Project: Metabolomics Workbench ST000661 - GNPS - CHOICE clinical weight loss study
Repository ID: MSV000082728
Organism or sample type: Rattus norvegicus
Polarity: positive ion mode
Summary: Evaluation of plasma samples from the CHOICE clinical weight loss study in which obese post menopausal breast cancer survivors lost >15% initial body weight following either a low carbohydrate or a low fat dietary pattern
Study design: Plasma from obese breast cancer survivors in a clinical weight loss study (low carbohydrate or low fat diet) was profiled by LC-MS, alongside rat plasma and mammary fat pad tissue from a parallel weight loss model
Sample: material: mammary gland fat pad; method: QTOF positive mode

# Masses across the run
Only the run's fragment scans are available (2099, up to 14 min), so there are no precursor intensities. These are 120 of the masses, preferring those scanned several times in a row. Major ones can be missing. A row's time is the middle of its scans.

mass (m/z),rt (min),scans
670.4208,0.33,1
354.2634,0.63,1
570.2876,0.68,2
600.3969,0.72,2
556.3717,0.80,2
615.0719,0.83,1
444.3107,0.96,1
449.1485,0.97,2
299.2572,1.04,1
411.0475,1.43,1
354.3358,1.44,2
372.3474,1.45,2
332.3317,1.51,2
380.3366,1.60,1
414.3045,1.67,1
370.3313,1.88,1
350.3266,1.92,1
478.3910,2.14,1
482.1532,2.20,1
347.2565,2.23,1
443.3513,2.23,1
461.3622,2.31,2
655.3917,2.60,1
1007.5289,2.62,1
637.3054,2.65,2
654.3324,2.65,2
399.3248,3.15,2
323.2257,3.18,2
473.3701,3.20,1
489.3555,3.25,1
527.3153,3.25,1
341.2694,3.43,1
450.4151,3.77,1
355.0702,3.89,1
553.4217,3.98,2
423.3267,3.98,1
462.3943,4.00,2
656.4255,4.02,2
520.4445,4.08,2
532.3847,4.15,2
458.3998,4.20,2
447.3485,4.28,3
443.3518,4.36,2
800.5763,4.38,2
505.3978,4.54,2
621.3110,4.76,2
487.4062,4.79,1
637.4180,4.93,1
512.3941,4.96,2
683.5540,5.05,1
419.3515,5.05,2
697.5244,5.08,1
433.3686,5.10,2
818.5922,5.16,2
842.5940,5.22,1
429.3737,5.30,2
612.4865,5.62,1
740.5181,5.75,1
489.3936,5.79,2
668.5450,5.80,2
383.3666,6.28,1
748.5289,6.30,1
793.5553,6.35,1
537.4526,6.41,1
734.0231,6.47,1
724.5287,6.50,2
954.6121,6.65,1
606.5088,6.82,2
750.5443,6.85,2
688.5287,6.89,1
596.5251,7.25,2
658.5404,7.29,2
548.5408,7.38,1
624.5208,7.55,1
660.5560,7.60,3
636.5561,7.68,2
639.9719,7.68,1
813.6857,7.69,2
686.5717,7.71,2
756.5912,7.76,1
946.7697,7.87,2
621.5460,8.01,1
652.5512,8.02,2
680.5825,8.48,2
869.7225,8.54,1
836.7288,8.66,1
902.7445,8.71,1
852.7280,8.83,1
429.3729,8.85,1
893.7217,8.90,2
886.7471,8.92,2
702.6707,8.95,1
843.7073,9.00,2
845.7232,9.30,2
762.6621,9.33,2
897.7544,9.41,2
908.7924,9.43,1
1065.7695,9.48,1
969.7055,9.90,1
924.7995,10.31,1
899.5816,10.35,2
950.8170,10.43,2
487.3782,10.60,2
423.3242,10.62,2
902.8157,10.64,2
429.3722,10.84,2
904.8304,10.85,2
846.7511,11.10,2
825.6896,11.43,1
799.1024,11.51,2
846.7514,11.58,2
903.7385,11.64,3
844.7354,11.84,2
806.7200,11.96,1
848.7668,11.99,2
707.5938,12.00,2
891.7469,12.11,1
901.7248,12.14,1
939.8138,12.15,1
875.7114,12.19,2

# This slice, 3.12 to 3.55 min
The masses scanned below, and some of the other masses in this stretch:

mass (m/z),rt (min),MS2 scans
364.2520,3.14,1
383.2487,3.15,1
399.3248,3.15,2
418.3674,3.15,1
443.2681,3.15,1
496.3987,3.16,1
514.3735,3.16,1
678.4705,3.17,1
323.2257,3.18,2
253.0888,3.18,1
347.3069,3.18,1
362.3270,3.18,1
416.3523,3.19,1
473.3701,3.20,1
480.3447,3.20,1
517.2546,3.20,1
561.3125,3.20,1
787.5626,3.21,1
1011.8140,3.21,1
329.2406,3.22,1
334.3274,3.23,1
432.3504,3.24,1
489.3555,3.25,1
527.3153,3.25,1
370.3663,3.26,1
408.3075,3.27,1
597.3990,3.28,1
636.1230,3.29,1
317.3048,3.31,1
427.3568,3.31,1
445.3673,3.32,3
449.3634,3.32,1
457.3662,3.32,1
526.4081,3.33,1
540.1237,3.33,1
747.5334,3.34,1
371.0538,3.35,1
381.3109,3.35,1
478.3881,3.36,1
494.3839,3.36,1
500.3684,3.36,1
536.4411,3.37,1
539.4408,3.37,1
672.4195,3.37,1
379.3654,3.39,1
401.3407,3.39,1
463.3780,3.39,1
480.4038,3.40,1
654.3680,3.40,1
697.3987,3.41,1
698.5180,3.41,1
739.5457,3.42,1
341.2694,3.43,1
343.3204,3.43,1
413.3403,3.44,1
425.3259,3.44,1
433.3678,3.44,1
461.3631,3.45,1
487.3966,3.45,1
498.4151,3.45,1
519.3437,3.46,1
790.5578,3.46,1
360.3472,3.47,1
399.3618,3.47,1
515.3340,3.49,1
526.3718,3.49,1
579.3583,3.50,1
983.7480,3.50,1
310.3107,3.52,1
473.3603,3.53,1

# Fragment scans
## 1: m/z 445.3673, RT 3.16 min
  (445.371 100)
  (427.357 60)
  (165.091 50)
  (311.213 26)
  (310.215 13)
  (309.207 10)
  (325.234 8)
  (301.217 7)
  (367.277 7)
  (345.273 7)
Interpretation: Composition C29H49O3+; not identified further. Likely class: Prenol lipids.
Assigned peaks: m/z 445.371 C29H49O3+ precursor; m/z 427.357 C29H47O2+ (loss of H2O); m/z 301.217 C20H29O2+; m/z 165.091 C10H13O2+

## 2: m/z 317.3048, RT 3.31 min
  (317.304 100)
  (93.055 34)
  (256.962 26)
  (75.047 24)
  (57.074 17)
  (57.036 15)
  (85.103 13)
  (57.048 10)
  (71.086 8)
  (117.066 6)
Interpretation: Probably MG O-16:0, C19H40O3, as [M+H]+.

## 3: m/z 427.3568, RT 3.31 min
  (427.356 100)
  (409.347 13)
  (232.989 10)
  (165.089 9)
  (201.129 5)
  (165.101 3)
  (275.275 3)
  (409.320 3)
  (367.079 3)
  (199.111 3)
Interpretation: Composition C29H47O2+; not identified further.

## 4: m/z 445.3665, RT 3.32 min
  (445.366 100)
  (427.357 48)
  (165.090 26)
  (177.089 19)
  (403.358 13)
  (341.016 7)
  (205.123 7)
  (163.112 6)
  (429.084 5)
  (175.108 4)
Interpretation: Composition C29H49O3+; not identified further. Likely class: Prenol lipids.
Assigned peaks: m/z 445.366 C29H49O3+ precursor; m/z 427.357 C29H47O2+ (loss of H2O); m/z 403.358 C27H47O2+ (loss of C2H2O); m/z 205.123 C13H17O2+; m/z 165.090 C10H13O2+; m/z 163.112 C11H15O+
Possible structures for C29H48O3 [M+H]+ (probability): Cc1c(C)c2c(c(C)c1O)CCC(C)(CCCC(C)CCCC(C)CCCC(C)C=O)O2 (in silico), p=0.09; CC(C)=CCCC(C)CCCC(C)CCCC(C)(O)CCC1=C(C)C(=O)C(C)=C(C)C1=O, p=0.03; other, p=0.88

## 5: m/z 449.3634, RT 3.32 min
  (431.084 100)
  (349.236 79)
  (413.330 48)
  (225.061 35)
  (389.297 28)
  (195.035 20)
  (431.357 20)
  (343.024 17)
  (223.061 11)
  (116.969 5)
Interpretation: Tentative composition C28H49O4+.

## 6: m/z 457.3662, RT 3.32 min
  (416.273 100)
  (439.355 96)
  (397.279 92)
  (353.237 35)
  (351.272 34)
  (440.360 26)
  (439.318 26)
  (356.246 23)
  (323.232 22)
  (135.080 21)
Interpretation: Mass differences fit H2O to 439.355. No confident formula. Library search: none.

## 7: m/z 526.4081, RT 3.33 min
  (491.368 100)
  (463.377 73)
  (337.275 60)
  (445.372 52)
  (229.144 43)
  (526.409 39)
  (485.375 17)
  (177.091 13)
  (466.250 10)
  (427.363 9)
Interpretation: Tentative composition C30H56NO6+.
Assigned peaks: m/z 526.409 C30H56NO6+ precursor; m/z 463.377 C29H51O4+ (loss of CH5NO2); m/z 337.275 C21H37O3+; m/z 229.144 C12H21O4+; m/z 177.091 C11H13O2+

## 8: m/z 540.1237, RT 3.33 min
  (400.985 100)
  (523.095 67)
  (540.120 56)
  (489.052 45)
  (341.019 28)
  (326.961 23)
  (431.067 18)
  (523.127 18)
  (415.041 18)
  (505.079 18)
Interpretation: No confident formula. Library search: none.

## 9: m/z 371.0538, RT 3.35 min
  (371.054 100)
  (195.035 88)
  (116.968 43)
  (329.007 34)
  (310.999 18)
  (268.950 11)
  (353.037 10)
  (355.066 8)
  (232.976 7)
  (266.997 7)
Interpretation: Likely metal adduct ion.

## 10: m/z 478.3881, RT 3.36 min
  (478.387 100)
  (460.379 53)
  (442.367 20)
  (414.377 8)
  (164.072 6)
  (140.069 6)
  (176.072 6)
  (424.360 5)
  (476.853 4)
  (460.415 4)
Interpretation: Composition C29H52NO4+; not identified further.
Assigned peaks: m/z 478.387 C29H52NO4+ precursor; m/z 460.379 C29H50NO3+ (loss of H2O); m/z 442.367 C29H48NO2+ (loss of 2 H2O); m/z 424.360 C29H46NO+ (loss of 3 H2O); m/z 176.072 C10H10NO2+; m/z 164.072 C9H10NO2+

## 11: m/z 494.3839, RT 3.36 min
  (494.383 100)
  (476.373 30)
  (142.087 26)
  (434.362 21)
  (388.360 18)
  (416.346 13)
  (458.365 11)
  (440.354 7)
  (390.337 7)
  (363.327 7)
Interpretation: Tentative composition C29H52NO5+.
Assigned peaks: m/z 494.383 C29H52NO5+ precursor; m/z 476.373 C29H50NO4+ (loss of H2O); m/z 458.365 C29H48NO3+ (loss of 2 H2O); m/z 440.354 C29H46NO2+ (loss of 3 H2O); m/z 434.362 C27H48NO3+ (loss of C2H4O2); m/z 390.337 C25H44NO2+; m/z 388.360 C26H46NO+; m/z 363.327 C24H43O2+; m/z 142.087 C7H12NO2+
Possible structures for C29H48O5 [M+NH4]+ (probability): CC12CCC(O)CC1CCC1C3CC4OC5(CC(C)(C)C(C)(C)O5)C(C)(O)C4C3(C)CC(O)C12, p=0.09; CCC1(O)C2C(CC3C4CCC5CC(O)CCC5(C)C4C(O)CC32C)OC12CC(C)C(C)(C)O2, p=0.04; CCC1(CC)CCC2(OC3CC4C5CCC6CC(O)CCC6(C)C5C(O)CC4(C)C3C2(C)O)O1, p=0.03; other, p=0.84

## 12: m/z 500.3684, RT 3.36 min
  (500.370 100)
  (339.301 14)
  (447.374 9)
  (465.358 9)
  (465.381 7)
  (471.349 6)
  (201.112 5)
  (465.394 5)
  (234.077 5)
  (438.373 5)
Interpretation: Likely formula C29H51NO4 ([M+Na]+, ion C29H51NNaO4+). Another ion of the same compound would help confirm this.
Assigned peaks: m/z 500.370 C29H51NNaO4+ precursor; m/z 447.374 C28H49NO3+•; m/z 438.373 C28H49NNaO+ (loss of CH2O3); m/z 201.112 C10H17O4+

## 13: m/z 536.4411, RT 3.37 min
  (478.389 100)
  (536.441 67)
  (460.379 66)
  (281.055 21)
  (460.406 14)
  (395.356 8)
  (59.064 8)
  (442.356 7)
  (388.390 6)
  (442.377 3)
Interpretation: Ranked ion formulas (unconfirmed): C31H58N3O4+ 0.13. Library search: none.

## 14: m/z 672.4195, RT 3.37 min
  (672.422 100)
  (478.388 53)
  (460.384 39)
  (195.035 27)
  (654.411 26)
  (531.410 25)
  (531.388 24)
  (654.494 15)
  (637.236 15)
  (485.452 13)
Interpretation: Mass differences fit H2O to 654.411. Ranked ion formulas (unconfirmed): C33H64NNaO9P+ 0.89. The first would be C33H64NO9P as [M+Na]+. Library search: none.

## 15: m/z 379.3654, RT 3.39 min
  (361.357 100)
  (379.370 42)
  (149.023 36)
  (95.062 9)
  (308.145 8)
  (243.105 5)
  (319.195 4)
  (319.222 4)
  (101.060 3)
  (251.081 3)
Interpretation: Tentative composition C24H47N2O+.
Assigned peaks: m/z 379.370 C24H47N2O+ precursor; m/z 361.357 C24H45N2+ (loss of H2O); m/z 95.062 C5H7N2+

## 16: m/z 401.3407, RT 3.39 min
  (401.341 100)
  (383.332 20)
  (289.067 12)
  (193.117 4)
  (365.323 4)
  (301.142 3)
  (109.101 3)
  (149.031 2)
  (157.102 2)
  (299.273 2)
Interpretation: Composition C27H45O2+; not identified further. Likely class: Steroids and steroid derivatives.
Assigned peaks: m/z 401.341 C27H45O2+ precursor; m/z 383.332 C27H43O+ (loss of H2O); m/z 365.323 C27H41+ (loss of 2 H2O); m/z 299.273 C22H35+; m/z 157.102 C12H13+; m/z 109.101 C8H13+

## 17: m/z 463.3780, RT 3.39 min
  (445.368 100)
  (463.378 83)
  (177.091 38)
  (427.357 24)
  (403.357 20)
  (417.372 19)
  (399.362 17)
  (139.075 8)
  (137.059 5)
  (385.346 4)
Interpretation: Composition C29H51O4+; not identified further.
Assigned peaks: m/z 463.378 C29H51O4+ precursor; m/z 445.368 C29H49O3+ (loss of H2O); m/z 427.357 C29H47O2+ (loss of 2 H2O); m/z 417.372 C28H49O2+ (loss of CH2O2); m/z 403.357 C27H47O2+ (loss of C2H4O2); m/z 399.362 C28H47O+ (loss of CH2O2 + H2O); m/z 385.346 C27H45O+ (loss of C2H6O3); m/z 177.091 C11H13O2+; m/z 139.075 C8H11O2+; m/z 137.059 C8H9O2+

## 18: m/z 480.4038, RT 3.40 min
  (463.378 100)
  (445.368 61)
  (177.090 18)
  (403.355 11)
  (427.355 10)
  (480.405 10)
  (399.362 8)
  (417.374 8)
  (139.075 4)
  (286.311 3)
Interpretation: Composition C29H54NO4+; not identified further.
Assigned peaks: m/z 480.405 C29H54NO4+ precursor; m/z 463.378 C29H51O4+ (loss of NH3); m/z 445.368 C29H49O3+ (loss of H2O + NH3); m/z 427.355 C29H47O2+ (loss of 2 H2O + NH3); m/z 417.374 C28H49O2+ (loss of CH5NO2); m/z 403.355 C27H47O2+ (loss of C2H7NO2); m/z 399.362 C28H47O+; m/z 177.090 C11H13O2+; m/z 139.075 C8H11O2+

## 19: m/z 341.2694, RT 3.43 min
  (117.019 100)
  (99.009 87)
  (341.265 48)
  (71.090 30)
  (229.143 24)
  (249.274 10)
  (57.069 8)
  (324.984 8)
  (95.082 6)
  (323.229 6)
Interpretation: Tentative composition C20H37O4+. The call may need more than this one scan.
Assigned peaks: m/z 229.143 C12H21O4+; m/z 117.019 C4H5O4+; m/z 57.069 C4H9+
Possible structures for C20H36O4 [M+H]+ (probability): Bis(2-ethylhexyl), CCCCC(CC)COC(=O)C=CC(=O)OCC(CC)CCCC, p=0.36; other, p=0.64

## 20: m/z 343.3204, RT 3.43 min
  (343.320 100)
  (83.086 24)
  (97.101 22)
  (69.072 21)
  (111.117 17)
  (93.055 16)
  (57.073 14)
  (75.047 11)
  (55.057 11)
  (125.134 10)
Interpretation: Tentatively the lipid MG O-18:1 (C21H42O3, [M+H]+).

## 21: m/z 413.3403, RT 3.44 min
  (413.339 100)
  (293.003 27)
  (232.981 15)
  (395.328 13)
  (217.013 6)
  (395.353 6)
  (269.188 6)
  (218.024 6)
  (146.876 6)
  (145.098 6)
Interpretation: Tentative composition C28H45O2+.

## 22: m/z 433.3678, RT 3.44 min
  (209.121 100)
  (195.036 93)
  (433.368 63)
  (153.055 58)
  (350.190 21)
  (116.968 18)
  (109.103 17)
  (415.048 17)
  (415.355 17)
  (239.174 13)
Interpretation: Tentative composition C28H49O3+.

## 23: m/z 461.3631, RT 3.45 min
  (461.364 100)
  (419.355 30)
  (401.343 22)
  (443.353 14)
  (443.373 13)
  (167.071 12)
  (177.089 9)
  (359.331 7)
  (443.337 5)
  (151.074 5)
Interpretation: Tentative composition C29H49O4+.
Assigned peaks: m/z 461.364 C29H49O4+ precursor; m/z 443.353 C29H47O3+ (loss of H2O); m/z 419.355 C27H47O3+ (loss of C2H2O); m/z 401.343 C27H45O2+ (loss of C2H4O2); m/z 359.331 C25H43O+; m/z 167.071 C9H11O3+

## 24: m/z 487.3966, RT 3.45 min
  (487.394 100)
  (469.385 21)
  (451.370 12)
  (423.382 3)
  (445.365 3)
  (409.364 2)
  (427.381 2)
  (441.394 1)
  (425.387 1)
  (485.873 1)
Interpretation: Mass differences fit H2O to 469.385, CH2O2 + H2O to 423.382. No confident formula. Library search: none.

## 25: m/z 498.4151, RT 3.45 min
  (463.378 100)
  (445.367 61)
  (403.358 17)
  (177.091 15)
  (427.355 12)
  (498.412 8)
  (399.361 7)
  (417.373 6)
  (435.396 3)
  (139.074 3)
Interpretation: Likely formula C29H52O5 ([M+NH4]+, ion C29H56NO5+).
Assigned peaks: m/z 498.412 C29H56NO5+ precursor; m/z 463.378 C29H51O4+ (loss of H2O + NH3); m/z 445.367 C29H49O3+ (loss of 2 H2O + NH3); m/z 427.355 C29H47O2+; m/z 417.373 C28H49O2+; m/z 403.358 C27H47O2+; m/z 399.361 C28H47O+; m/z 177.091 C11H13O2+

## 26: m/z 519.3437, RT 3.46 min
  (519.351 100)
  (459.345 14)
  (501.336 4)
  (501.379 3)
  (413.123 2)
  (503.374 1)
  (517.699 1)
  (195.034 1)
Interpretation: Appears at about the same time as scan 25, and together they fit one molecule, C29H52O5, as [M+NH4]+ there and [M+K]+ here. From this scan alone: Mass differences fit H2O to 501.336. Ranked ion formulas (unconfirmed): C29H47N2O6+ 0.56; C34H47O4+ 0.37. The first would be C29H46N2O6 as [M+H]+. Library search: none.

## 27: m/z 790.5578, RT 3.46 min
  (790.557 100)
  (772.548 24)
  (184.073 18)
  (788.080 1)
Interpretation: Composition C42H81NO10P+; not identified further. Likely class: Glycerophospholipids.
Assigned peaks: m/z 790.557 C42H81NO10P+ precursor; m/z 772.548 C42H79NO9P+ (loss of H2O); m/z 184.073 C5H15NO4P+

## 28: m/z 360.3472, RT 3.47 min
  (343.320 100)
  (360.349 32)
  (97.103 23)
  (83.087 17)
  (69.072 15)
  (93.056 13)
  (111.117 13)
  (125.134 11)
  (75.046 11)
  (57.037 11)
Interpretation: Comes out with scan 20, and together they fit one molecule, C21H42O3, as [M+H]+ there and [M+NH4]+ here. Tentatively the lipid MG O-18:1 (C21H42O3, [M+NH4]+).
Assigned peaks: m/z 360.349 C21H46NO3+ precursor; m/z 343.320 C21H43O3+ (loss of NH3); m/z 111.117 C8H15+; m/z 83.087 C6H11+

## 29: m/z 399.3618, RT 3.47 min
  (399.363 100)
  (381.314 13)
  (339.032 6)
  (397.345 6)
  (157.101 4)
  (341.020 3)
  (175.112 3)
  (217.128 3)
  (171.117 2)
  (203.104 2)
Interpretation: Small ions: 171.117 C13H15+. No confident formula. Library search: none.

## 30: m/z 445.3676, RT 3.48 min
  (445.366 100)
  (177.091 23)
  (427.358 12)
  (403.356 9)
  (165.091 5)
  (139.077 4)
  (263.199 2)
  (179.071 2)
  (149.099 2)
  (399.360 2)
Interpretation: Composition C29H49O3+; not identified further.
Assigned peaks: m/z 445.366 C29H49O3+ precursor; m/z 427.358 C29H47O2+ (loss of H2O); m/z 403.356 C27H47O2+ (loss of C2H2O); m/z 263.199 C17H27O2+; m/z 179.071 C10H11O3+; m/z 177.091 C11H13O2+; m/z 165.091 C10H13O2+; m/z 139.077 C8H11O2+

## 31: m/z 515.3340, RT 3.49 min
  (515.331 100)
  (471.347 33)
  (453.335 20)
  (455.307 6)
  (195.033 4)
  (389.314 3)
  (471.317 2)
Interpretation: Tentative composition C29H48NaO6+.
Assigned peaks: m/z 515.331 C29H48NaO6+ precursor; m/z 471.347 C28H48NaO4+ (loss of CO2); m/z 453.335 C28H46NaO3+ (loss of CH2O3)

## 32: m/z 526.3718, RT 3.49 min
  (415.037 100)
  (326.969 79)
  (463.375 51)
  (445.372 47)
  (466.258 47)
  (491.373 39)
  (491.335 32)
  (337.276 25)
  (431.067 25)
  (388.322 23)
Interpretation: Mass differences fit H2O + NH3 to 491.335. No confident formula. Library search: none.

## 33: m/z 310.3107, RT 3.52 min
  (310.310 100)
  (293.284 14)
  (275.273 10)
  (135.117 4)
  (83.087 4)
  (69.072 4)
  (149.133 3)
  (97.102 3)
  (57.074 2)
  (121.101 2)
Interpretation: Tentatively the lipid FA 20:1 amide (C20H39NO, [M+H]+).
Assigned peaks: m/z 310.310 C20H40NO+ precursor; m/z 293.284 C20H37O+ (loss of NH3); m/z 275.273 C20H35+ (loss of H2O + NH3); m/z 149.133 C11H17+; m/z 135.117 C10H15+; m/z 121.101 C9H13+; m/z 97.102 C7H13+

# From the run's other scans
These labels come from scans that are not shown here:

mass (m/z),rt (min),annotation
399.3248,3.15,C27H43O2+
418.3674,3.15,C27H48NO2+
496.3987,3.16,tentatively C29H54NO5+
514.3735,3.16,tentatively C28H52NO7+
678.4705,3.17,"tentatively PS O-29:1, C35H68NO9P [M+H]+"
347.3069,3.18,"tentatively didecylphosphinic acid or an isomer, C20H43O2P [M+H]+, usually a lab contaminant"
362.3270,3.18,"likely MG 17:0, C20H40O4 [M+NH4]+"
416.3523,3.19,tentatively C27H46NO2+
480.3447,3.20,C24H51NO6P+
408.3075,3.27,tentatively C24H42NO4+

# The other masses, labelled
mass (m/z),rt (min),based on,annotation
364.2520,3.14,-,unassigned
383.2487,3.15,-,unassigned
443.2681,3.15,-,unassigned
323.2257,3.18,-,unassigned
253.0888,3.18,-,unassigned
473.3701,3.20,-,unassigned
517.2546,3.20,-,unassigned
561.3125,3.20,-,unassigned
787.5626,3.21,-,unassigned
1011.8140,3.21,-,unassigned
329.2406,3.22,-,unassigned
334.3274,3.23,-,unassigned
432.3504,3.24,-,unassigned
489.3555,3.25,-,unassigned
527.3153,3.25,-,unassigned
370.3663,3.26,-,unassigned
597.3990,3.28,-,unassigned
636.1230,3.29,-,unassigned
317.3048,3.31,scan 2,"likely MG O-16:0, C19H40O3 [M+H]+"
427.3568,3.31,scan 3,probably C29H47O2+
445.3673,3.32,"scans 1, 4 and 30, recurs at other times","C29H49O3+ (perhaps background, or a peak's tail)"
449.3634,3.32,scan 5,tentatively C28H49O4+
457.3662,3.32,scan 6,unassigned
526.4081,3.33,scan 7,tentatively C30H56NO6+
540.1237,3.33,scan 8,unassigned
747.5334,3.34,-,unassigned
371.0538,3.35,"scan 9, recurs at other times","probably a metal adduct ion (perhaps background, or a peak's tail)"
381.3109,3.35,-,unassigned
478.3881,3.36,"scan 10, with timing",probably [M+H]+ of the molecule that gives 500.3684 (C29H51NO4)
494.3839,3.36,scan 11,tentatively C29H52NO5+
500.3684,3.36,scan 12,probably C29H51NO4 [M+Na]+
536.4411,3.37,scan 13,unassigned
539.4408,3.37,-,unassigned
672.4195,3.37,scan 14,unassigned
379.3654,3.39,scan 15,tentatively C24H47N2O+
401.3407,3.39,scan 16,C27H45O2+
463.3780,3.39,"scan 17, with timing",probably [M+H-H2O]+ of the molecule that gives 498.4151 (C29H52O5)
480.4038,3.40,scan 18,C29H54NO4+
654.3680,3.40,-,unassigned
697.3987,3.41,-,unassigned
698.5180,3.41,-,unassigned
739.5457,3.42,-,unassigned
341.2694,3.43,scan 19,tentatively C20H37O4+
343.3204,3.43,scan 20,"tentatively MG O-18:1, C21H42O3 [M+H]+"
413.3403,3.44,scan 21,tentatively C28H45O2+
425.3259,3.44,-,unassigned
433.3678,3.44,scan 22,tentatively C28H49O3+
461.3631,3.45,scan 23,tentatively C29H49O4+
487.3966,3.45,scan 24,unassigned
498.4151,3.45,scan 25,probably C29H52O5 [M+NH4]+
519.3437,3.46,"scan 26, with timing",probably [M+K]+ of the molecule that gives 498.4151 (C29H52O5)
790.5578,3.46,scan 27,C42H81NO10P+
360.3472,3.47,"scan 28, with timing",probably [M+NH4]+ of the molecule that gives 343.3204 (tentatively MG O-18:1)
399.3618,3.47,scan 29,unassigned
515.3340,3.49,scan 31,tentatively C29H48NaO6+
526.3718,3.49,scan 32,unassigned
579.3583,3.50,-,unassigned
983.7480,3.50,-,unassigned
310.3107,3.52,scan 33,"tentatively FA 20:1 amide, C20H39NO [M+H]+"
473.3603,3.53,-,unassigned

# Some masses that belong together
- At 3.36 min, 2 masses probably come from one molecule, C29H51NO4: 500.3684 [M+Na]+ and 478.3881 [M+H]+.
- At 3.43 min, 2 masses probably come from one molecule, tentatively MG O-18:1 (C21H42O3): 343.3204 [M+H]+ and 360.3472 [M+NH4]+.
- At 3.45 min, 3 masses probably come from one molecule, C29H52O5: 498.4151 [M+NH4]+, 519.3437 [M+K]+ and 463.3780 [M+H-H2O]+.